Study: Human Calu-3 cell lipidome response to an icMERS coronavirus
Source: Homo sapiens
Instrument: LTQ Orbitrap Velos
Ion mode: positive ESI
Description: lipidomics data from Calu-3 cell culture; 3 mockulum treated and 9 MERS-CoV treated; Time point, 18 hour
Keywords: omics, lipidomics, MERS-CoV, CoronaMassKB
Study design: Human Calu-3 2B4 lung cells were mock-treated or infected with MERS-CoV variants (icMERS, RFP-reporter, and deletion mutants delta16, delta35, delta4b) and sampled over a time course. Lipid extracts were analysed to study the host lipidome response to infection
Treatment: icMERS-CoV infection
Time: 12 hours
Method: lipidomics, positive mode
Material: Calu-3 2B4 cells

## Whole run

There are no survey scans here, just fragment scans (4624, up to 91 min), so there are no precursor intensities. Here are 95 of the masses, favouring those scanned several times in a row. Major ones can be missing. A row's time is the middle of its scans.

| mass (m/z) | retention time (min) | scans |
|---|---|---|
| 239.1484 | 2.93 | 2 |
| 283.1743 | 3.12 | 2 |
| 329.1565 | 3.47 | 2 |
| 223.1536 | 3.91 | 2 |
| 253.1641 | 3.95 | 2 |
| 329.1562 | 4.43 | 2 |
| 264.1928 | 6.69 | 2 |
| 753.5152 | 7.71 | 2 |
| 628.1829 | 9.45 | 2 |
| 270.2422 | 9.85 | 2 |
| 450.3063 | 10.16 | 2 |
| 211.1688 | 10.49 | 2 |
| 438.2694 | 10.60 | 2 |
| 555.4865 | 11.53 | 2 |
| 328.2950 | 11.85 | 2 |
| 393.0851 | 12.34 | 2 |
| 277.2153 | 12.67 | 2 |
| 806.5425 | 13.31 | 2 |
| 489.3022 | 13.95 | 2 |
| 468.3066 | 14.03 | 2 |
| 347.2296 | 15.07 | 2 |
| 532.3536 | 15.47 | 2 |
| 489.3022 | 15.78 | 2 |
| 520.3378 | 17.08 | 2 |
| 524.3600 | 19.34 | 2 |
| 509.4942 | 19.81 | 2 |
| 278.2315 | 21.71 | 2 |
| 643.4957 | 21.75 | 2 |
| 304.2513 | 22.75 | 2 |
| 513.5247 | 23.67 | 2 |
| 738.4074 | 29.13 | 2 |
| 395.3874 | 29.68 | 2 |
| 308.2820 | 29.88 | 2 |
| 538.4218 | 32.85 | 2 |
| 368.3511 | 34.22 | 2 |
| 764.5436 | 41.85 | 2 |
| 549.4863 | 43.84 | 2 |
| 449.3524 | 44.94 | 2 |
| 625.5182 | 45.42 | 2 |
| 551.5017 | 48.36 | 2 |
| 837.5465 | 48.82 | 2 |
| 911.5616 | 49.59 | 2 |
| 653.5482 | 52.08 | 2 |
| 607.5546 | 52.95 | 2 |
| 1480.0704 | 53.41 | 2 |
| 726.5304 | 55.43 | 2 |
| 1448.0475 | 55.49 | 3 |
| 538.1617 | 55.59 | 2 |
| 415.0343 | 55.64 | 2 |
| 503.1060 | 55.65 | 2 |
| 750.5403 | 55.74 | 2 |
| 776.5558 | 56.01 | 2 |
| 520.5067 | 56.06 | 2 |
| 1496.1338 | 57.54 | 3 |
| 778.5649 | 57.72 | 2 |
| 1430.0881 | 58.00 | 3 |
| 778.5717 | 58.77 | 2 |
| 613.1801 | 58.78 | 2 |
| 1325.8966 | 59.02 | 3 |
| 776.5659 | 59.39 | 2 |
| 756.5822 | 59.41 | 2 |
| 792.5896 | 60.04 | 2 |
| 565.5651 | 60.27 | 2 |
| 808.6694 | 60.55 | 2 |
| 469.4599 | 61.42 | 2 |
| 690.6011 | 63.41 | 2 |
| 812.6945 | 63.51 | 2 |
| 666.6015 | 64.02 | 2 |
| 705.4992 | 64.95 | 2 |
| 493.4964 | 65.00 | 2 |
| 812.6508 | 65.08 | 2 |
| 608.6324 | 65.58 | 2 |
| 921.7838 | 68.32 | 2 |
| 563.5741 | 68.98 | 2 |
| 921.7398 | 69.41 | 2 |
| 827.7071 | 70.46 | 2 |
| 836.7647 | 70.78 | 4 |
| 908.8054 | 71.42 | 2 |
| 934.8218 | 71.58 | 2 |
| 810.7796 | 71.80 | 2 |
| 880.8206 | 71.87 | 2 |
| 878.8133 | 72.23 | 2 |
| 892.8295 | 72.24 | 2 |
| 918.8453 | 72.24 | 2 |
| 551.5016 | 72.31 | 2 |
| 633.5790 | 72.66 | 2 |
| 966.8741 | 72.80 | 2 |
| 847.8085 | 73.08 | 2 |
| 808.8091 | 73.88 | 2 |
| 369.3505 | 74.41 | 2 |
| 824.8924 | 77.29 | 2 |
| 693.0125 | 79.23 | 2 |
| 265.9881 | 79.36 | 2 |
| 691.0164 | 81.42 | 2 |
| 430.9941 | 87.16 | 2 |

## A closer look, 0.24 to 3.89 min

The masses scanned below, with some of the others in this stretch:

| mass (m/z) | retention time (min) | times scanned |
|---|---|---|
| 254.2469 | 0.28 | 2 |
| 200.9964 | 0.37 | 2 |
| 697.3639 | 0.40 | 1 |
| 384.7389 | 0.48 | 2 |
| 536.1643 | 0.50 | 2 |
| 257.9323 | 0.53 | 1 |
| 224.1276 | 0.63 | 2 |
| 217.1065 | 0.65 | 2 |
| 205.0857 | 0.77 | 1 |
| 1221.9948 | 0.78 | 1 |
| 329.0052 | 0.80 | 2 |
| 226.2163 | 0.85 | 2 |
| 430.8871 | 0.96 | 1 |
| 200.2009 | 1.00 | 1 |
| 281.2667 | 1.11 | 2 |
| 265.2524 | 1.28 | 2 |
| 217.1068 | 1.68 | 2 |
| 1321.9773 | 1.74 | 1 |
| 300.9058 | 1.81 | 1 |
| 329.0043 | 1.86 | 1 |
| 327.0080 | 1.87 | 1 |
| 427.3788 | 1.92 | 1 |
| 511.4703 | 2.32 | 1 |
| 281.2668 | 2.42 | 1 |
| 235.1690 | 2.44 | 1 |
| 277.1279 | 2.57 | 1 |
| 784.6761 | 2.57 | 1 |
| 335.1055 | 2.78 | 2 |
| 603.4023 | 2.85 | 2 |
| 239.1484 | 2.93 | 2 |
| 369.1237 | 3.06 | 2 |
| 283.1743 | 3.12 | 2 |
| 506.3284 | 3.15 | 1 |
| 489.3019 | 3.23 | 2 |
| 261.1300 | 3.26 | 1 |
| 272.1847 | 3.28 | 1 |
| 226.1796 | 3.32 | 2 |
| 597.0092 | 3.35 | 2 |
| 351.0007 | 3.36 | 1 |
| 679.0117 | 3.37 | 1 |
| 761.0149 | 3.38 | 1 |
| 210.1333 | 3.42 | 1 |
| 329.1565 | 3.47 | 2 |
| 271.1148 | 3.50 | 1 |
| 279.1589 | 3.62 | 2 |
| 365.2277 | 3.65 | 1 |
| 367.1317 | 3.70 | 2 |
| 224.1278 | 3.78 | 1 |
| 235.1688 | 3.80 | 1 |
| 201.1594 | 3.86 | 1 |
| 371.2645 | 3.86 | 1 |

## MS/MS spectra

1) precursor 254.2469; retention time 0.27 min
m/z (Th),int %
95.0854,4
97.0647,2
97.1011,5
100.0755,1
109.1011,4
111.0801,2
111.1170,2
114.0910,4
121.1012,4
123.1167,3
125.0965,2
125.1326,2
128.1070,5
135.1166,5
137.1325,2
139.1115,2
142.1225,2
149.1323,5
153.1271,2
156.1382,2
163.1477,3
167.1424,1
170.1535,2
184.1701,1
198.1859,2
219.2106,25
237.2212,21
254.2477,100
Likely formula C16H31NO ([M+H]+, ion C16H32NO+). Confidence 0.91. Likely class: Fatty Acyls.
Peak formulas, by exact mass:
m/z 254.2477 precursor
m/z 237.2212 C16H29O+
m/z 219.2106 C16H27+
m/z 198.1859 C12H24NO+
m/z 184.1701 C11H22NO+
m/z 170.1535 C10H20NO+
m/z 167.1424 C11H19O+
m/z 156.1382 C9H18NO+
m/z 153.1271 C10H17O+
m/z 142.1225 C8H16NO+
m/z 139.1115 C9H15O+
m/z 137.1325 C10H17+
m/z 135.1166 C10H15+
m/z 128.1070 C7H14NO+
m/z 125.1326 C9H17+
m/z 125.0965 C8H13O+
m/z 123.1167 C9H15+
m/z 121.1012 C9H13+
m/z 114.0910 C6H12NO+
m/z 111.1170 C8H15+
m/z 111.0801 C7H11O+
m/z 109.1011 C8H13+
m/z 100.0755 C5H10NO+
m/z 97.1011 C7H13+
m/z 97.0647 C6H9O+
m/z 95.0854 C7H11+

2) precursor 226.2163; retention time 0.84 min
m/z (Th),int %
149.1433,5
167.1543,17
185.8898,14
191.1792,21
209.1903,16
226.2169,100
Composition C14H28NO+; not identified further. Confidence 0.96.
Peak formulas, by exact mass:
m/z 226.2169 precursor
m/z 209.1903 C14H25O+
m/z 191.1792 C14H23+

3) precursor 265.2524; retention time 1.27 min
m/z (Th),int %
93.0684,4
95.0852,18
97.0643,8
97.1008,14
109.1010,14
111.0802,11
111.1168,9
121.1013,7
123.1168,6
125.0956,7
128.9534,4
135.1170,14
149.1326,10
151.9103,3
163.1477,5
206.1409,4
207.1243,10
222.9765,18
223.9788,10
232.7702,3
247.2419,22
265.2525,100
Composition C18H33O+; not identified further. Confidence 1.00. Likely class: Fatty Acyls.
Peak formulas, by exact mass:
m/z 265.2525 precursor
m/z 247.2419 C18H31+
m/z 163.1477 C12H19+
m/z 149.1326 C11H17+
m/z 135.1170 C10H15+
m/z 125.0956 C8H13O+
m/z 123.1168 C9H15+
m/z 121.1013 C9H13+
m/z 111.1168 C8H15+
m/z 111.0802 C7H11O+
m/z 109.1010 C8H13+
m/z 97.1008 C7H13+
m/z 97.0643 C6H9O+
m/z 95.0852 C7H11+

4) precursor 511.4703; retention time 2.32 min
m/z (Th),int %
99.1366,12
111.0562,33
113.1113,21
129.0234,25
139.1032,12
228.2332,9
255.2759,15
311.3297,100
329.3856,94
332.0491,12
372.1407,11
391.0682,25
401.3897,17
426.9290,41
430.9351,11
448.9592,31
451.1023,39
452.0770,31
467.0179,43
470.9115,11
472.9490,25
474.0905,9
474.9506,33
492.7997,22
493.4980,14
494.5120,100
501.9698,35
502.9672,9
Best ion formula, uncertain: C32H63O4+. Much of the strong signal is not assigned to this ion.

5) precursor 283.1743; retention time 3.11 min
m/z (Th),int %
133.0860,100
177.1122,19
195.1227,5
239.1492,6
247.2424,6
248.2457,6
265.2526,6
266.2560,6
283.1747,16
Hexaethylene glycol, OCCOCCOCCOCCOCCOCCO; C12H26O7, [M+H]+. No standard was run. Confidence 0.93.
Peak formulas, by exact mass:
m/z 283.1747 precursor
m/z 239.1492 C10H23O6+
m/z 195.1227 C8H19O5+
m/z 177.1122 C8H17O4+
m/z 133.0860 C6H13O3+
Chance of each structure for C12H26O7 [M+H]+:
Hexaethylene glycol, OCCOCCOCCOCCOCCOCCO 0.93
something else 0.07

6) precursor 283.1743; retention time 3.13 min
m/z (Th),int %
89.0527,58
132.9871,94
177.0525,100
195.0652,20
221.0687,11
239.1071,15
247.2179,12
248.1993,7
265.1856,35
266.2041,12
Composition C12H27O7+; not identified further. A better scan would help confirm this. Much of the strong signal is not assigned to this ion.

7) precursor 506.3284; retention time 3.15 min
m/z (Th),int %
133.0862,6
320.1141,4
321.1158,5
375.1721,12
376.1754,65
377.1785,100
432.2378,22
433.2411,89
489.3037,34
Precursor loses NH3 to 489.3037. Fragments with one fitting formula: 133.0862 C6H13O3+. No confident formula. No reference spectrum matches.

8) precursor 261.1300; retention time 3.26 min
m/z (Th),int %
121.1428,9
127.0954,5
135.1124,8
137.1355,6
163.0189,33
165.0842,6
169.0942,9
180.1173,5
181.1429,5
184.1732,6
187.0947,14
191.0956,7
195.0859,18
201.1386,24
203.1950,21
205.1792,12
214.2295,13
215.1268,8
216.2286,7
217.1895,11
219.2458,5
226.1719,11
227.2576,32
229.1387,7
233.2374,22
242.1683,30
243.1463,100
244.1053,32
Best ion formula, uncertain: C10H22NaO6+. Another ion of the same compound would help confirm this. Much of the strong signal is not assigned to this ion.

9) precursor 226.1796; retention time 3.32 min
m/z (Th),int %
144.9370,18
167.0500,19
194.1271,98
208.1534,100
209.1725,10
Best ion formula, uncertain: C13H24NO2+. Much of the strong signal is not assigned to this ion.

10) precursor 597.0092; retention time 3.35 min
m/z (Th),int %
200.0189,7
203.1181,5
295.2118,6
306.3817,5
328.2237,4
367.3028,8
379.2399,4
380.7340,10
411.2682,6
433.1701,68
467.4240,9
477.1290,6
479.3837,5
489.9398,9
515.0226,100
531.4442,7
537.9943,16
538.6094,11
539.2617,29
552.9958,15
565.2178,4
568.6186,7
Probably not a sample metabolite as such: salt cluster ion, C14H21O14Na8+. A better scan would help confirm this. Confidence 0.92.

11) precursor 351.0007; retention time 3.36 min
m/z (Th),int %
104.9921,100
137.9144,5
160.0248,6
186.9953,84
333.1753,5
Probably not a sample metabolite as such: salt cluster ion, C8H12O8Na5+. A better scan would help confirm this. Confidence 0.95.

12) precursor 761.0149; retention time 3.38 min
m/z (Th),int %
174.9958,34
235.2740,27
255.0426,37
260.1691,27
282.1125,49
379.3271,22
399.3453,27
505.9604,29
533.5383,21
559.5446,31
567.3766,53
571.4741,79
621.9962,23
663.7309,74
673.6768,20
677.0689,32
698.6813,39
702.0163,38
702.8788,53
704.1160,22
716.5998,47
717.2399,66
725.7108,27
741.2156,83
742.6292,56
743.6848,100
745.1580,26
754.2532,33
Probably not a sample metabolite as such: salt cluster ion, C18H27O18Na10+. A better scan would help confirm this. Confidence 0.84.

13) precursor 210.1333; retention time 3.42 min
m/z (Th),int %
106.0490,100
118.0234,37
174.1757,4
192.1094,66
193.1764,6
Best ion formula, uncertain: C8H20NO5+. A better scan would help confirm this. Much of the strong signal is not assigned to this ion.

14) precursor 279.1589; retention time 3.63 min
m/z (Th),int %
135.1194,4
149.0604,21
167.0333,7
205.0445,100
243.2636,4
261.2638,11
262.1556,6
Best ion formula, uncertain: C16H23O4+. A better scan would help confirm this. Much of the strong signal is not assigned to this ion.

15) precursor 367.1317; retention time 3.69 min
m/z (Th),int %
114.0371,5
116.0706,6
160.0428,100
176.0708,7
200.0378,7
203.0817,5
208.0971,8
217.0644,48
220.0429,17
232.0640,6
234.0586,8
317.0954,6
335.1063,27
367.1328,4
[M+H]+ of C17H22N2O5S, probably COC(=O)C(NC(=O)Cc1ccccc1)C1NC(C(=O)O)C(C)(C)S1. Confidence 0.72.
Peak formulas, by exact mass:
m/z 367.1328 precursor
m/z 335.1063 C16H19N2O4S+
m/z 317.0954 C16H17N2O3S+
m/z 234.0586 C12H12NO2S+
m/z 232.0640 C9H14NO4S+
m/z 220.0429 C11H10NO2S+
m/z 208.0971 C11H14NO3+
m/z 203.0817 C11H11N2O2+
m/z 200.0378 C8H10NO3S+
m/z 176.0708 C10H10NO2+
m/z 160.0428 C6H10NO2S+
m/z 116.0706 C5H10NO2+
m/z 114.0371 C5H8NS+
Chance of each structure for C17H22N2O5S [M+H]+:
COC(=O)C(NC(=O)Cc1ccccc1)C1NC(C(=O)O)C(C)(C)S1 0.72
something else 0.28

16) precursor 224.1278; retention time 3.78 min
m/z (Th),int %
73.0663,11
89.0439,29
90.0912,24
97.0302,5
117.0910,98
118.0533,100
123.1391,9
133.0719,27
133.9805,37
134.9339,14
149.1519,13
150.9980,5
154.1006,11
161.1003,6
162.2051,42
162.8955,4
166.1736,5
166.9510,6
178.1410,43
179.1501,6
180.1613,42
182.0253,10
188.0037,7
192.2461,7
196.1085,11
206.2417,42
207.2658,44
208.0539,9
Best ion formula, uncertain: C12H18NO3+. A better scan would help confirm this. Much of the strong signal is not assigned to this ion.

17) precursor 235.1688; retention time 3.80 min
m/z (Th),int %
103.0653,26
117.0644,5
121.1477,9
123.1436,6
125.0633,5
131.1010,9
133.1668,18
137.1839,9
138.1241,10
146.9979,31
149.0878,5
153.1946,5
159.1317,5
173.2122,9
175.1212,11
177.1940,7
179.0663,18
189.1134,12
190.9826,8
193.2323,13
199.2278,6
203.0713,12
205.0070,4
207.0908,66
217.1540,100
Composition C15H23O2+; not identified further. A better scan would help confirm this. Much of the strong signal is not assigned to this ion.

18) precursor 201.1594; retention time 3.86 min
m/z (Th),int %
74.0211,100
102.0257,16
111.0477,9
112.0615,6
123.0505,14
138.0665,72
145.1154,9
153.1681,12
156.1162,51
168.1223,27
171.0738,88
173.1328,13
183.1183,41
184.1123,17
No confident formula. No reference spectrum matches.

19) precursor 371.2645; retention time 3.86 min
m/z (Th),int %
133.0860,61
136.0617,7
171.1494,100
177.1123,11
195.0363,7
Fragments with one fitting formula: 171.1494 C9H19N2O+, 136.0617 C5H6N5+, 133.0860 C6H13O3+. Candidate ion formulas, none certain: C18H35N4O4+, score 0.19. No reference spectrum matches.

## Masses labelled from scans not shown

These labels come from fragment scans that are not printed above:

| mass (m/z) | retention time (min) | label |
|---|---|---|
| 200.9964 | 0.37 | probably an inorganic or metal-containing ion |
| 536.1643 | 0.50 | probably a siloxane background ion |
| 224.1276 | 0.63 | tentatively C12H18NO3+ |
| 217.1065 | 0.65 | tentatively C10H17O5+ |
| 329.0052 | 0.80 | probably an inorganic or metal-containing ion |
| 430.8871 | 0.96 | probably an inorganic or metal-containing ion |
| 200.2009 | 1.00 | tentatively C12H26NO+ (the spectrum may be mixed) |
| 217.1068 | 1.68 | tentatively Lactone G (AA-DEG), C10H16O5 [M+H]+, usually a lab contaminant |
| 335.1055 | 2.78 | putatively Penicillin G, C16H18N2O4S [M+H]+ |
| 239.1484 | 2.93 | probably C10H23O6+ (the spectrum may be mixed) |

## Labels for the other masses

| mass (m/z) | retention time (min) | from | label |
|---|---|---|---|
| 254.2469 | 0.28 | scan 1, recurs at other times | probably C16H31NO [M+H]+ (perhaps background, or a peak's tail) |
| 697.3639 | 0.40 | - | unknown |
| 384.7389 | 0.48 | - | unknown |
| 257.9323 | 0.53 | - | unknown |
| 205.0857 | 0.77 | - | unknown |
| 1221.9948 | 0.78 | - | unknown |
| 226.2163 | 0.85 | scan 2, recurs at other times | C14H28NO+ (perhaps background, or a peak's tail) |
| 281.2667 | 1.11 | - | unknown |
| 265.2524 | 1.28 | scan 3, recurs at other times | C18H33O+ (perhaps background, or a peak's tail) |
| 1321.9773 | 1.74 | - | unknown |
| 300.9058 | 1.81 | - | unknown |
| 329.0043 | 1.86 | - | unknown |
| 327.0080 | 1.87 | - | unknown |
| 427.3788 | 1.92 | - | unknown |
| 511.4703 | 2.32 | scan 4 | tentatively C32H63O4+ (the spectrum may be mixed) |
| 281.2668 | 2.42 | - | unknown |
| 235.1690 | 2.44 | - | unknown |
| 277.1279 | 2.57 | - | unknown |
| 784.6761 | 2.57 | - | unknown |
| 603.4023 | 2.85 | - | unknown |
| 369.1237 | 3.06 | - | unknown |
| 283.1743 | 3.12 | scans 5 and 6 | Hexaethylene glycol, C12H26O7 [M+H]+, usually a lab contaminant |
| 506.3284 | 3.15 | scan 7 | unknown |
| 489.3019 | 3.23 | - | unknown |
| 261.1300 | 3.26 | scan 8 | tentatively C10H22NaO6+ (the spectrum may be mixed) |
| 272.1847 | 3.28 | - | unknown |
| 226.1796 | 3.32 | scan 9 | tentatively C13H24NO2+ (the spectrum may be mixed) |
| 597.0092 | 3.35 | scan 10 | probably a salt cluster ion |
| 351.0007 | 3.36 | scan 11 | probably a salt cluster ion |
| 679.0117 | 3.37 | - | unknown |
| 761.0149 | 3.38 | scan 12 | probably a salt cluster ion |
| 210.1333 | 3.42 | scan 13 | tentatively C8H20NO5+ (the spectrum may be mixed) |
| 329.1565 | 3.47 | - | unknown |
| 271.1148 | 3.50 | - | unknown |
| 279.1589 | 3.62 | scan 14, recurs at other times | tentatively C16H23O4+ (the spectrum may be mixed) (perhaps background, or a peak's tail) |
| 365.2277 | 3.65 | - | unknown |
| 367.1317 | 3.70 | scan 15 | likely COC(=O)C(NC(=O)Cc1ccccc1)C1NC(C(=O)O)C(C)(C)S1, C17H22N2O5S [M+H]+ |
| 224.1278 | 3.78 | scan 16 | tentatively C12H18NO3+ (the spectrum may be mixed) |
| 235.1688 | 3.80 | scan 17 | probably C15H23O2+ (the spectrum may be mixed) |
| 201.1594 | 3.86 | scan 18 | unknown |
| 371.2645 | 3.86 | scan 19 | unknown |